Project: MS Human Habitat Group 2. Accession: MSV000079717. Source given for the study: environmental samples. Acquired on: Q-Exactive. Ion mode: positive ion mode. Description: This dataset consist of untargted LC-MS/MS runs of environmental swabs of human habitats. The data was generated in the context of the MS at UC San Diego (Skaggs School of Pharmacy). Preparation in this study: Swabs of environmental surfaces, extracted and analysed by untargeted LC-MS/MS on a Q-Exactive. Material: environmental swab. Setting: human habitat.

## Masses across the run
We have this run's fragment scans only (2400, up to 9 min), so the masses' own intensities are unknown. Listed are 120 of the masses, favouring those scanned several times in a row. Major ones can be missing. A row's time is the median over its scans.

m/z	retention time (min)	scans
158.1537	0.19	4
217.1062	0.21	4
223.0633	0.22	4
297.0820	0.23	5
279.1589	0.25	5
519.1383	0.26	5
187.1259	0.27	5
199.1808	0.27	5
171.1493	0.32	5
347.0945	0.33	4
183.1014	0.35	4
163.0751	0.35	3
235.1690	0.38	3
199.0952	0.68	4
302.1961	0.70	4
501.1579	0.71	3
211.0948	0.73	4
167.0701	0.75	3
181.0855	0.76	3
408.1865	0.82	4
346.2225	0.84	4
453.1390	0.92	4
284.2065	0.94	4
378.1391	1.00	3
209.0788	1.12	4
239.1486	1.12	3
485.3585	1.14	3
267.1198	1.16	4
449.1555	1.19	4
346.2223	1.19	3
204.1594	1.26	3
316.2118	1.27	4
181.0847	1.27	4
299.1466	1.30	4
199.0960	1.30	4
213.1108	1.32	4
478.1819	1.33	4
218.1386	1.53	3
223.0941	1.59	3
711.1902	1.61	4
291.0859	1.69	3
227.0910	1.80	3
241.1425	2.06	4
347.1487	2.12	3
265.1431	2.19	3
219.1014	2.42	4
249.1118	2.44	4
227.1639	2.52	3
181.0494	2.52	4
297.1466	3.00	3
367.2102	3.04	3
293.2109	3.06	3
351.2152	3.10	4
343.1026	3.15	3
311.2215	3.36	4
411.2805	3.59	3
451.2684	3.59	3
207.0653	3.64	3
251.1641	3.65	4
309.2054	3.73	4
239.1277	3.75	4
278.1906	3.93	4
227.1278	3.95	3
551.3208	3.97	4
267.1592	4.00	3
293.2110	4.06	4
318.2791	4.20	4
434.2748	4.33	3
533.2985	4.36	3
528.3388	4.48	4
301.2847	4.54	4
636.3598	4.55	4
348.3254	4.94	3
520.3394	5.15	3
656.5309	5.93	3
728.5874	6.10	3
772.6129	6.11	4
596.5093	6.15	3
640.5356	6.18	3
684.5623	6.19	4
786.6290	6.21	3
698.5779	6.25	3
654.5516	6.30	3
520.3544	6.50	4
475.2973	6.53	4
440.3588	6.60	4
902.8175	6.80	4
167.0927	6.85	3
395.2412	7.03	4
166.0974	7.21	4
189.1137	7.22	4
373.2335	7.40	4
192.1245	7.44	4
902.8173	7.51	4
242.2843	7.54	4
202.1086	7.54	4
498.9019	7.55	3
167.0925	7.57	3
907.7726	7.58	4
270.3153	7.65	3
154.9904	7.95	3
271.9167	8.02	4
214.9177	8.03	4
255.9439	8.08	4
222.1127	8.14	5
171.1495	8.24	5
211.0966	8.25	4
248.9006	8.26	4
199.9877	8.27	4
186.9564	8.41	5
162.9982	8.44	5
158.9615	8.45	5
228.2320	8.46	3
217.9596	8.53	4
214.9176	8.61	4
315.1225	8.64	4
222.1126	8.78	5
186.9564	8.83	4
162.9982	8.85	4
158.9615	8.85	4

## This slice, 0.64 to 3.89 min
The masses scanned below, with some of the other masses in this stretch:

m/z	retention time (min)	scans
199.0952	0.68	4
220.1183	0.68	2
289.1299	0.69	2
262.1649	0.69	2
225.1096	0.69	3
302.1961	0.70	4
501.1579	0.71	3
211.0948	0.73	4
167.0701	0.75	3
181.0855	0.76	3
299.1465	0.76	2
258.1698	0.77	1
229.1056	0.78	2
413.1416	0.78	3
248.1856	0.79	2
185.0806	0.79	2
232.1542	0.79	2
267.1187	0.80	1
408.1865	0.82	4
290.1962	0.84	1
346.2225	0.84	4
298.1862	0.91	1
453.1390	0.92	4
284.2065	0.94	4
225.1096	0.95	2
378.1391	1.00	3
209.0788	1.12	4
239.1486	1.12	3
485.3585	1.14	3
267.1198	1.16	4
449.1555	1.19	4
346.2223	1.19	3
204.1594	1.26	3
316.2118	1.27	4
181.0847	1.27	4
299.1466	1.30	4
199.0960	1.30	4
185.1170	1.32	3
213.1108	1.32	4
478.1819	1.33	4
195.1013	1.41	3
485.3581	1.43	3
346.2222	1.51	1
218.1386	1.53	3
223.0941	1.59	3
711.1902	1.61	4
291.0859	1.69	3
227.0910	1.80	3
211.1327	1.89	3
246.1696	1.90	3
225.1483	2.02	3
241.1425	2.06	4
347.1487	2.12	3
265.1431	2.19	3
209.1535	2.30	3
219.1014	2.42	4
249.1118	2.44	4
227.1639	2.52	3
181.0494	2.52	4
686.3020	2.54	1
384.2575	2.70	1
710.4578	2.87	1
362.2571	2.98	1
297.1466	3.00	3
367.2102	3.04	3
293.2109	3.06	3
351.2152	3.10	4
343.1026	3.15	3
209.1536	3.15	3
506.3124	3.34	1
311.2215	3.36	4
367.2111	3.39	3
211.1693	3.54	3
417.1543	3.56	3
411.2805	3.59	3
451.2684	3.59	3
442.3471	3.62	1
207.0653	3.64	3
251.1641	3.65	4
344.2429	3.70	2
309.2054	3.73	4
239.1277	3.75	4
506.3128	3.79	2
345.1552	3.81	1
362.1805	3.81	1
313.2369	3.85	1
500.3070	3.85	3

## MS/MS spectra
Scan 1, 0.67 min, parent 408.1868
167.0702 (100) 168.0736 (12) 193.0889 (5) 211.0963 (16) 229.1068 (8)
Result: [M+NH4]+ of C17H26O10; a weak lead is COc1cc(CC(O)CO)cc(OC)c1OC1OC(CO)C(O)C(O)C1O or something close to it. Confidence 0.53.
Assigned peaks: 167.0702 C9H11O3+; 211.0963 C11H15O4+; 229.1068 C11H17O5+

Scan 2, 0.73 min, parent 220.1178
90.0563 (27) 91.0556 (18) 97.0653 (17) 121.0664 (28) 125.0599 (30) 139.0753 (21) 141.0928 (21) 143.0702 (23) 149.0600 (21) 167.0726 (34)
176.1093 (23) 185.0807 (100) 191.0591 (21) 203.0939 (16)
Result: Ion C9H18NO5+, likely [M+NH4]+ of C9H14O5; structure open.

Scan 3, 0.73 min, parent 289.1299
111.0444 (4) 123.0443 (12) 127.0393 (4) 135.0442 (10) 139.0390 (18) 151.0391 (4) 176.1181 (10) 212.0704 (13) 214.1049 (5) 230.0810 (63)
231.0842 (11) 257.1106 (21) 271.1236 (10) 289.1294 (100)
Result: Best ion formula, uncertain: C14H17N4O3+. A better scan would help confirm this. Confidence 0.89.
Assigned peaks: 111.0444 C6H7O2+; 123.0443 C7H7O2+; 127.0393 C6H7O3+; 135.0442 C8H7O2+; 139.0390 C7H7O3+; 151.0391 C8H7O3+; 176.1181 C10H14N3+; 212.0704 C13H10NO2+; 230.0810 C13H12NO3+; 289.1294 precursor

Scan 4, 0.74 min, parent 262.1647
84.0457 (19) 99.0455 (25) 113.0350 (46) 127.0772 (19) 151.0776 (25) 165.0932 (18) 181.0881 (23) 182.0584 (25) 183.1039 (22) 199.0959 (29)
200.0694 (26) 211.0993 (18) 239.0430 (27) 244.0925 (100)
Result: Best ion formula, uncertain: C12H24NO5+. A better scan would help confirm this. Some main peaks are unassigned, so the spectrum may be mixed.

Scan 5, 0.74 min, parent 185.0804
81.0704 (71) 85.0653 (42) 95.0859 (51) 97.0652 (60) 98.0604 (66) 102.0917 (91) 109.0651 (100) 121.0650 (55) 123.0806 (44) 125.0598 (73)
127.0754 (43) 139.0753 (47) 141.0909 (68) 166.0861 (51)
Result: Ion C9H13O4+, likely [M+H]+ of C9H12O4; structure open. Confidence 0.80.
Assigned peaks: 81.0704 C6H9+; 85.0653 C5H9O+; 95.0859 C7H11+; 97.0652 C6H9O+; 109.0651 C7H9O+; 121.0650 C8H9O+; 123.0806 C8H11O+; 125.0598 C7H9O2+; 127.0754 C7H11O2+; 139.0753 C8H11O2+; 141.0909 C8H13O2+

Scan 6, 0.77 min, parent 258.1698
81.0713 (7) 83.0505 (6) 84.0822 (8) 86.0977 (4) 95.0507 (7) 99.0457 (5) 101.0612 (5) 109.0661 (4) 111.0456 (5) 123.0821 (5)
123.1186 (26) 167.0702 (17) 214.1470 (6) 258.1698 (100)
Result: Best ion formula, uncertain: C13H24NO4+.

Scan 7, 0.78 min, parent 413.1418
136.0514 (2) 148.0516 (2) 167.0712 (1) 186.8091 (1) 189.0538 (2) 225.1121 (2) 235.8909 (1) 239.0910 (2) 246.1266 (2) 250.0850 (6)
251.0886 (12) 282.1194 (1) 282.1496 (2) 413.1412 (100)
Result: Comes out with scan 1, and together they fit one molecule, C17H26O10, as [M+NH4]+ there and [M+Na]+ here. [M+Na]+ of C17H26O10; a weak lead is COc1cc(CC(O)CO)cc(OC)c1OC1OC(CO)C(O)C(O)C1O or something close to it. Confidence 0.64.
Assigned peaks: 136.0514 C8H8O2+•; 148.0516 C9H8O2+•; 167.0712 C9H11O3+; 225.1121 C12H17O4+; 239.0910 C12H15O5+; 251.0886 C11H16NaO5+; 413.1412 precursor

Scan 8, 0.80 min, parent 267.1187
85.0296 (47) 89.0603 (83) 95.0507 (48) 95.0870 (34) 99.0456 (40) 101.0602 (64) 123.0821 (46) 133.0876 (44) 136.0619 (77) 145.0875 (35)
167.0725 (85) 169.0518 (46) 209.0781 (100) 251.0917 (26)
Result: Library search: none. Formula: undetermined. Fragments with one fitting formula: 136.0619 C5H6N5+, 101.0602 C5H9O2+, 89.0603 C4H9O2+.

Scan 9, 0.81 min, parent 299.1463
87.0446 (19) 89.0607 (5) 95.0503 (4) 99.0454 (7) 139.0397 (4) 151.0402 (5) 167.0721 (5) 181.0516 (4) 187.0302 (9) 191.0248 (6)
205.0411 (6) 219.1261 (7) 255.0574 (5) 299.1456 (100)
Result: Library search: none. Formula: undetermined. Fragments with one fitting formula: 87.0446 C4H7O2+.

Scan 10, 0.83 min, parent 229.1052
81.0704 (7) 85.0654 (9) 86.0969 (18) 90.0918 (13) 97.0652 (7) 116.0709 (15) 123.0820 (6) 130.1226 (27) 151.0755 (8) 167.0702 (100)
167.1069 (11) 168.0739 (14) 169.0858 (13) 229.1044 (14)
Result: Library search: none. Formula: undetermined. Fragments with one fitting formula: 90.0918 C4H12NO+, 86.0969 C5H12N+, 85.0654 C5H9O+.

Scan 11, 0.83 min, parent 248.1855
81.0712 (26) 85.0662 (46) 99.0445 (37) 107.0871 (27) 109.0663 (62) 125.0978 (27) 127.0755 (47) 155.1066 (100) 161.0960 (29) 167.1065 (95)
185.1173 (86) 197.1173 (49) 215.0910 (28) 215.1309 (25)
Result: Ion C12H26NO4+, likely [M+NH4]+ of C12H22O4; structure open.

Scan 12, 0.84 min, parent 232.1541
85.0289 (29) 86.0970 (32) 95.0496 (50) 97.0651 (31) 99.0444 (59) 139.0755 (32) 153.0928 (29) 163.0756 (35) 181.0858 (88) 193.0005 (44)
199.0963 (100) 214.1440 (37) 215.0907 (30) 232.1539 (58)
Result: Best ion formula, uncertain: C11H22NO4+. Some main peaks are unassigned, so the spectrum may be mixed.

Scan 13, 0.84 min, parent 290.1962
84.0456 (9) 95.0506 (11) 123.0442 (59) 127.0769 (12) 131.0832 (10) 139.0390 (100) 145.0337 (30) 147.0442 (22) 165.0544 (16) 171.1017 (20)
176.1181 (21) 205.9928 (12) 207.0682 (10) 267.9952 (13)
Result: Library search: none. Formula: undetermined. Fragments with one fitting formula: 171.1017 C9H15O3+.

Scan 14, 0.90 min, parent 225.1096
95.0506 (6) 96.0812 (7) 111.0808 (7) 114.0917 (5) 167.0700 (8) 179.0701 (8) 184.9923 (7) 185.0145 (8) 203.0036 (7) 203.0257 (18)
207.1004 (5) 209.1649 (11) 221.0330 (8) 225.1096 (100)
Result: Ion C10H18NaO4+, likely [M+Na]+ of C10H18O4; structure open.

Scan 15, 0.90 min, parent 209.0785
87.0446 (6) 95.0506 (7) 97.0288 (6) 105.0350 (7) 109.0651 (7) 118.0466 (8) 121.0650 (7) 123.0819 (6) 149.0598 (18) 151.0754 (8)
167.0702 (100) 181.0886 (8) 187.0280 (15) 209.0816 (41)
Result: Ion C9H14NaO4+, likely [M+Na]+ of C9H14O4; structure open. This ion alone may not settle the call. Confidence 0.89.
Assigned peaks: 87.0446 C4H7O2+; 97.0288 C5H5O2+; 109.0651 C7H9O+; 121.0650 C8H9O+; 149.0598 C9H9O2+; 151.0754 C9H11O2+; 167.0702 C9H11O3+

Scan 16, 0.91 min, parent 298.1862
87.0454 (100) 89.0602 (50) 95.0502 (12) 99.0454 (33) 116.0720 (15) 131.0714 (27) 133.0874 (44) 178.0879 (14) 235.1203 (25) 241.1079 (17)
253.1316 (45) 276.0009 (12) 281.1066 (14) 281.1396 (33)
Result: The ion is C12H28NO7+. A better scan would help confirm this.

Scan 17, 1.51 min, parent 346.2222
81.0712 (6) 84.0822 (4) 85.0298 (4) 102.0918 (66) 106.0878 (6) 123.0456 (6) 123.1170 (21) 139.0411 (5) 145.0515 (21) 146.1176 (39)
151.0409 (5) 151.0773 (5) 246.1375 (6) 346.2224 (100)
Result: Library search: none. Tentative formulas, best first: C17H32NO6+ 0.15. Fragments with one fitting formula: 146.1176 C7H16NO2+, 123.1170 C9H15+, 102.0918 C5H12NO+.

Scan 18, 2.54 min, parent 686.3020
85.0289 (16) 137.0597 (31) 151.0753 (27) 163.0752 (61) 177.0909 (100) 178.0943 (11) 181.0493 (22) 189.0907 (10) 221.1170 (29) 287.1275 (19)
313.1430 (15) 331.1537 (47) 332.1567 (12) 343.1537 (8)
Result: Ion C32H48NO15+, likely [M+NH4]+ of C32H44O15; structure open. Confidence 0.96. Likely class: 2-arylbenzofuran flavonoids.
Chance of each structure for C32H44O15 [M+NH4]+: COc1cc(C2Oc3c(OC)cc(CCCO)cc3C2COC2OC(COC3OC(C)C(O)C(O)C3O)C(O)C(O)C2O)ccc1O 0.18; COc1cc(C2Oc3c(OC)cc(CCCOC4OC(CO)C(O)C(O)C4O)cc3C2COC2OC(C)C(O)C(O)C2O)ccc1O 0.14; COc1cc(C2Oc3c(OC)cc(CCCO)cc3C2COC2OC(CO)C(O)C(O)C2O)ccc1OC1OC(C)C(O)C(O)C1O (in silico) 0.06; none of these 0.62
Assigned peaks: 85.0289 C4H5O2+; 137.0597 C8H9O2+; 151.0753 C9H11O2+; 163.0752 C10H11O2+; 177.0909 C11H13O2+; 181.0493 C9H9O4+; 189.0907 C12H13O2+; 221.1170 C13H17O3+; 287.1275 C17H19O4+; 313.1430 C19H21O4+; 331.1537 C19H23O5+; 343.1537 C20H23O5+

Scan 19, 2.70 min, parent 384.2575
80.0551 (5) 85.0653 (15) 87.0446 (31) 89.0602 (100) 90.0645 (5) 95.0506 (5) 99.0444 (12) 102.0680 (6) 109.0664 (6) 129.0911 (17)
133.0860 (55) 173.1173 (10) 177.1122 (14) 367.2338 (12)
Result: Ion C17H38NO8+, likely [M+NH4]+ of C17H34O8; structure open. Confidence 0.78.
Assigned peaks: 85.0653 C5H9O+; 87.0446 C4H7O2+; 89.0602 C4H9O2+; 99.0444 C5H7O2+; 129.0911 C7H13O2+; 133.0860 C6H13O3+; 173.1173 C9H17O3+; 177.1122 C8H17O4+; 367.2338 C17H35O8+

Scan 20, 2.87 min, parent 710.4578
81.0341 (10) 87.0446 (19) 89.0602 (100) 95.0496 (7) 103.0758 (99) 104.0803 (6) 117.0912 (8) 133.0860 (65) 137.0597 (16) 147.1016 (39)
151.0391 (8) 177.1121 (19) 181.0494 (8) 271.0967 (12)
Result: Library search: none. Tentative formulas, best first: C35H69NO11P+ 0.26. Fragments with one fitting formula: 147.1016 C7H15O3+, 133.0860 C6H13O3+, 117.0912 C6H13O2+, 103.0758 C5H11O2+, 95.0496 C6H7O+, 89.0602 C4H9O2+, 87.0446 C4H7O2+, 81.0341 C5H5O+.

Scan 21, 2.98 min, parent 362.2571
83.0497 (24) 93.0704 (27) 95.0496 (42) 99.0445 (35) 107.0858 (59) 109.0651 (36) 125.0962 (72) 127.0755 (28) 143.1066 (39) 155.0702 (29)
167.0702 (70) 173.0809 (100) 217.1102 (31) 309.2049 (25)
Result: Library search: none. Formula: undetermined. Fragments with one fitting formula: 143.1066 C8H15O2+, 127.0755 C7H11O2+, 125.0962 C8H13O+, 109.0651 C7H9O+, 107.0858 C8H11+, 99.0445 C5H7O2+, 95.0496 C6H7O+, 93.0704 C7H9+, 83.0497 C5H7O+.

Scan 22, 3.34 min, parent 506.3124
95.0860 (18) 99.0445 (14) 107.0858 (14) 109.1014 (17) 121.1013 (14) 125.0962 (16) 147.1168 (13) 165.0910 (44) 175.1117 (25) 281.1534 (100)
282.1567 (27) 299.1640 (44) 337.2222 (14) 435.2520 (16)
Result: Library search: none. Formula: undetermined. Fragments with one fitting formula: 147.1168 C11H15+, 125.0962 C8H13O+, 121.1013 C9H13+, 109.1014 C8H13+, 107.0858 C8H11+, 99.0445 C5H7O2+, 95.0860 C7H11+.

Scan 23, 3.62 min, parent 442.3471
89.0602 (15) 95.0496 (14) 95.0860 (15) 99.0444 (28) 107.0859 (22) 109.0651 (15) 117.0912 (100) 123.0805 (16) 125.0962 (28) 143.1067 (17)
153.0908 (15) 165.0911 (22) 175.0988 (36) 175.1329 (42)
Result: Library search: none. Formula: undetermined. Fragments with one fitting formula: 143.1067 C8H15O2+, 125.0962 C8H13O+, 123.0805 C8H11O+, 117.0912 C6H13O2+, 109.0651 C7H9O+, 107.0859 C8H11+, 99.0444 C5H7O2+, 95.0860 C7H11+, 95.0496 C6H7O+, 89.0602 C4H9O2+.

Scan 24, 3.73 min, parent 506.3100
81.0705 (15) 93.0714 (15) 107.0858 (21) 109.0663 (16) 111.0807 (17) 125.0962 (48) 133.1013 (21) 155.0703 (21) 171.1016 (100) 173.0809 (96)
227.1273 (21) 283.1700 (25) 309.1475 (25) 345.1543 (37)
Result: Best ion formula, uncertain: C28H44NO7+. Confidence 0.57.
Chance of each structure for C28H40O7 [M+NH4]+: Viscosalactone B, CC1=C(CO)C(=O)OC(C(C)C2CCC3C4CC5OC56C(O)C(O)CC(=O)C6(C)C4CCC23C)C1 0.14; 2,3-Didehydrosomnifericin, CC1=C(CO)C(=O)OC(C(C)C2CCC3C4CC(O)C5(O)C(O)C=CC(=O)C5(C)C4CCC23C)C1 0.05; CC1=C(CO)C(=O)OC(C(C)C2CCC3C4CC5OC56C(O)CCC(=O)C6(CO)C4CCC23C)C1 0.03; none of these 0.78
Assigned peaks: 81.0705 C6H9+; 107.0858 C8H11+; 111.0807 C7H11O+; 125.0962 C8H13O+; 133.1013 C10H13+; 155.0703 C8H11O3+; 171.1016 C9H15O3+; 173.0809 C8H13O4+; 227.1273 C12H19O4+; 283.1700 C19H23O2+

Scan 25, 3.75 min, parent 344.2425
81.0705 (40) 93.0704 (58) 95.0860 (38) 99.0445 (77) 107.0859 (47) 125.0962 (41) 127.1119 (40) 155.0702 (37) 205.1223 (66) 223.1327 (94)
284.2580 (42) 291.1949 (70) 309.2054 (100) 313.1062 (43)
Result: The ion is C18H34NO5+. Confidence 0.97.
Assigned peaks: 81.0705 C6H9+; 93.0704 C7H9+; 95.0860 C7H11+; 99.0445 C5H7O2+; 107.0859 C8H11+; 125.0962 C8H13O+; 127.1119 C8H15O+; 155.0702 C8H11O3+; 291.1949 C18H27O3+; 309.2054 C18H29O4+

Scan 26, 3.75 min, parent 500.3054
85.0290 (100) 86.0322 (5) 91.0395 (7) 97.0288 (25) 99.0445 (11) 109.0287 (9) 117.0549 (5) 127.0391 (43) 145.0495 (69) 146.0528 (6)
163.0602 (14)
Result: Ion C22H46NO11+, likely [M+NH4]+ of C22H42O11; structure open. Confidence 0.96.
Assigned peaks: 85.0290 C4H5O2+; 91.0395 C3H7O3+; 97.0288 C5H5O2+; 99.0445 C5H7O2+; 109.0287 C6H5O2+; 117.0549 C5H9O3+; 127.0391 C6H7O3+; 145.0495 C6H9O4+; 163.0602 C6H11O5+

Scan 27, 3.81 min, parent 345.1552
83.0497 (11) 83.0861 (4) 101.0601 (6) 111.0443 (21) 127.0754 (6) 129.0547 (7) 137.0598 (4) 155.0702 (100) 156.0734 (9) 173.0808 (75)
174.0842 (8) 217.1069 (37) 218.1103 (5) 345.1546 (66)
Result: The ion is C16H25O8+. Confidence 0.99.
Assigned peaks: 83.0497 C5H7O+; 83.0861 C6H11+; 101.0601 C5H9O2+; 111.0443 C6H7O2+; 127.0754 C7H11O2+; 129.0547 C6H9O3+; 137.0598 C8H9O2+; 155.0702 C8H11O3+; 173.0808 C8H13O4+; 217.1069 C10H17O5+; 345.1546 precursor

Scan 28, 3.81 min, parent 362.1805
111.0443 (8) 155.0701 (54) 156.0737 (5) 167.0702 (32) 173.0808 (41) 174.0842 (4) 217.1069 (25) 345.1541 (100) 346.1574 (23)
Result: Ion C16H28NO8+, likely [M+NH4]+ of C16H24O8; structure open. Confidence 0.99.
Chance of each structure for C16H24O8 [M+NH4]+: 1,4,11,14-tetraoxacycloicosane-5,10,15,20-tetrone, O=C1CCCCC(=O)OCCOC(=O)CCCCC(=O)OCCO1 0.20; CC1CC(=O)OC(C)CC(=O)OC(C)CC(=O)OC(C)CC(=O)O1 0.05; none of these 0.75
Assigned peaks: 111.0443 C6H7O2+; 155.0701 C8H11O3+; 167.0702 C9H11O3+; 173.0808 C8H13O4+; 217.1069 C10H17O5+; 345.1541 C16H25O8+

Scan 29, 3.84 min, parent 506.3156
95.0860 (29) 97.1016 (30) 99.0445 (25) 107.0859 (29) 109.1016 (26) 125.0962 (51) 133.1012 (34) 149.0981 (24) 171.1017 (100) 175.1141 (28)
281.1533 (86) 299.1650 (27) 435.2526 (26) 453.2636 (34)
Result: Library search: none. Formula: undetermined. Fragments with one fitting formula: 171.1017 C9H15O3+, 133.1012 C10H13+, 125.0962 C8H13O+, 109.1016 C8H13+, 107.0859 C8H11+, 99.0445 C5H7O2+, 97.1016 C7H13+, 95.0860 C7H11+.

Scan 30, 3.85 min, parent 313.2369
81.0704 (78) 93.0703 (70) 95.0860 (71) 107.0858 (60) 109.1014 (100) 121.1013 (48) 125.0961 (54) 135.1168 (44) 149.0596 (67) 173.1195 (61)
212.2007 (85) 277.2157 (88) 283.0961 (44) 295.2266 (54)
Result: The ion is C18H33O4+. Confidence 1.00.
Assigned peaks: 81.0704 C6H9+; 93.0703 C7H9+; 95.0860 C7H11+; 107.0858 C8H11+; 109.1014 C8H13+; 121.1013 C9H13+; 125.0961 C8H13O+; 135.1168 C10H15+; 149.0596 C9H9O2+; 277.2157 C18H29O2+; 295.2266 C18H31O3+

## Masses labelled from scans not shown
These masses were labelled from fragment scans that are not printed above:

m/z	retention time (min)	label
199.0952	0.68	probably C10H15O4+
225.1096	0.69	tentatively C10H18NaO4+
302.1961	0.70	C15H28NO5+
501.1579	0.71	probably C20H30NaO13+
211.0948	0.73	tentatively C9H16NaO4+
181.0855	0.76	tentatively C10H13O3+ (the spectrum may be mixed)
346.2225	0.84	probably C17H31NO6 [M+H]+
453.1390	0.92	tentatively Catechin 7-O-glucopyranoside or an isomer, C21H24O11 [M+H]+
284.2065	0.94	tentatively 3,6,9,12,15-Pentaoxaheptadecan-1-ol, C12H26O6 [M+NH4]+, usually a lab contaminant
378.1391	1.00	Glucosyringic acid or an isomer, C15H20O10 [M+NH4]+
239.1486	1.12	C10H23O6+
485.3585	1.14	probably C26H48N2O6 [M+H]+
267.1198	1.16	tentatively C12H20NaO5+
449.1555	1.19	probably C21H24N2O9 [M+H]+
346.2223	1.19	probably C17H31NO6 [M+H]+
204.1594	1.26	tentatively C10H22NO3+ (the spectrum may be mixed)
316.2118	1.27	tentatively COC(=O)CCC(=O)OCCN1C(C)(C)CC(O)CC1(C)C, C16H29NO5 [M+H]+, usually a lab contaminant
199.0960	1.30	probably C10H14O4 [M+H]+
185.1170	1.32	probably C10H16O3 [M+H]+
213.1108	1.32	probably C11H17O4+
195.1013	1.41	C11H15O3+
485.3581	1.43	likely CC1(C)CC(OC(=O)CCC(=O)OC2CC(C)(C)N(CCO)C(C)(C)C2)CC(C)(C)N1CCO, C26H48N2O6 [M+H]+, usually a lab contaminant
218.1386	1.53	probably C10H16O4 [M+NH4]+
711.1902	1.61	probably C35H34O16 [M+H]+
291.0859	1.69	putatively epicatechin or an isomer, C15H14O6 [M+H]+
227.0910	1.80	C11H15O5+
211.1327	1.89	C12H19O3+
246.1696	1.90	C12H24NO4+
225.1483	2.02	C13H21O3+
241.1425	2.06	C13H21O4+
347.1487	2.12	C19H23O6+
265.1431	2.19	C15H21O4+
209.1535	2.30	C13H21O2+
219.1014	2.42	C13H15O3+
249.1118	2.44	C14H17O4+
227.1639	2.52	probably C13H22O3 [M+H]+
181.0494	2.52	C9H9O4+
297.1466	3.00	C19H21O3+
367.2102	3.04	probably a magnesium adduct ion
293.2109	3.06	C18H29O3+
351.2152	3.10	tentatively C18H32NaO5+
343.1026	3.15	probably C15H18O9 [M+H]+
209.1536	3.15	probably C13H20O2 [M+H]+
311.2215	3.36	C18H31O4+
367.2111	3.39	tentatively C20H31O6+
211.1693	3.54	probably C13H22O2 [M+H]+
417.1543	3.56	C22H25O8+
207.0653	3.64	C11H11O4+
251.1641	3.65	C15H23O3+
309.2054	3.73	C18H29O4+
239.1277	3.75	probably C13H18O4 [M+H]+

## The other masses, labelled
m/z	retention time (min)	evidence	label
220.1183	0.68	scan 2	probably C9H14O5 [M+NH4]+
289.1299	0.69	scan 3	tentatively C14H17N4O3+
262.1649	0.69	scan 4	tentatively C12H24NO5+ (the spectrum may be mixed)
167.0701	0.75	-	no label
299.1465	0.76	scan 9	no label
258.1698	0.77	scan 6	tentatively C13H24NO4+
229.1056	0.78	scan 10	no label
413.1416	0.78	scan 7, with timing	probably [M+Na]+ of the molecule that gives 408.1865 (tentatively COc1cc(CC(O)CO)cc(OC)c1OC1OC(CO)C(O)C(O)C1O or an isomer)
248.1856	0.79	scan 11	probably C12H22O4 [M+NH4]+
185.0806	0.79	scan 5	probably C9H12O4 [M+H]+
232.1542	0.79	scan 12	tentatively C11H22NO4+ (the spectrum may be mixed)
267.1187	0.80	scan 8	no label
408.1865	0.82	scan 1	tentatively COc1cc(CC(O)CO)cc(OC)c1OC1OC(CO)C(O)C(O)C1O or an isomer, C17H26O10 [M+NH4]+
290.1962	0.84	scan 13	no label
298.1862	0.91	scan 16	probably C12H28NO7+
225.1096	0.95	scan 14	probably C10H18O4 [M+Na]+
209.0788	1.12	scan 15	probably C9H14O4 [M+Na]+
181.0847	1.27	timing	probably [M+H-H2O]+ of the molecule that gives 199.0960 (C10H14O4)
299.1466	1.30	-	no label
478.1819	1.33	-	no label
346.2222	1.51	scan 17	no label
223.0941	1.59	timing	probably [M+Na]+ of the molecule that gives 218.1386 (C10H16O4)
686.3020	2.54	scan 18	probably C32H44O15 [M+NH4]+
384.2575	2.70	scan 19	probably C17H34O8 [M+NH4]+, in a PEG-type series, so probably a contaminant
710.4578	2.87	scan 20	no label
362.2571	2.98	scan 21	no label
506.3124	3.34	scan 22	no label
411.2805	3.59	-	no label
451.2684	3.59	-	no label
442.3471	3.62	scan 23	no label
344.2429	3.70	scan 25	C18H34NO5+
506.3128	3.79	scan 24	tentatively C28H44NO7+
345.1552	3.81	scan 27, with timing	probably [M+H]+ of the molecule that gives 362.1805 (C16H24O8)
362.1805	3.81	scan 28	probably C16H24O8 [M+NH4]+
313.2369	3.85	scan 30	C18H33O4+
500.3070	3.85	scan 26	probably C22H42O11 [M+NH4]+

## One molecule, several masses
- At 0.82 min, 2 masses probably come from one molecule, tentatively COc1cc(CC(O)CO)cc(OC)c1OC1OC(CO)C(O)C(O)C1O or an isomer (C17H26O10): 408.1865 [M+NH4]+ and 413.1416 [M+Na]+.
- At 1.30 min, 2 masses probably come from one molecule, C10H14O4: 199.0960 [M+H]+ and 181.0847 [M+H-H2O]+.
- At 1.53 min, 2 masses probably come from one molecule, C10H16O4: 218.1386 [M+NH4]+ and 223.0941 [M+Na]+.
- At 3.81 min, 2 masses probably come from one molecule, C16H24O8: 362.1805 [M+NH4]+ and 345.1552 [M+H]+.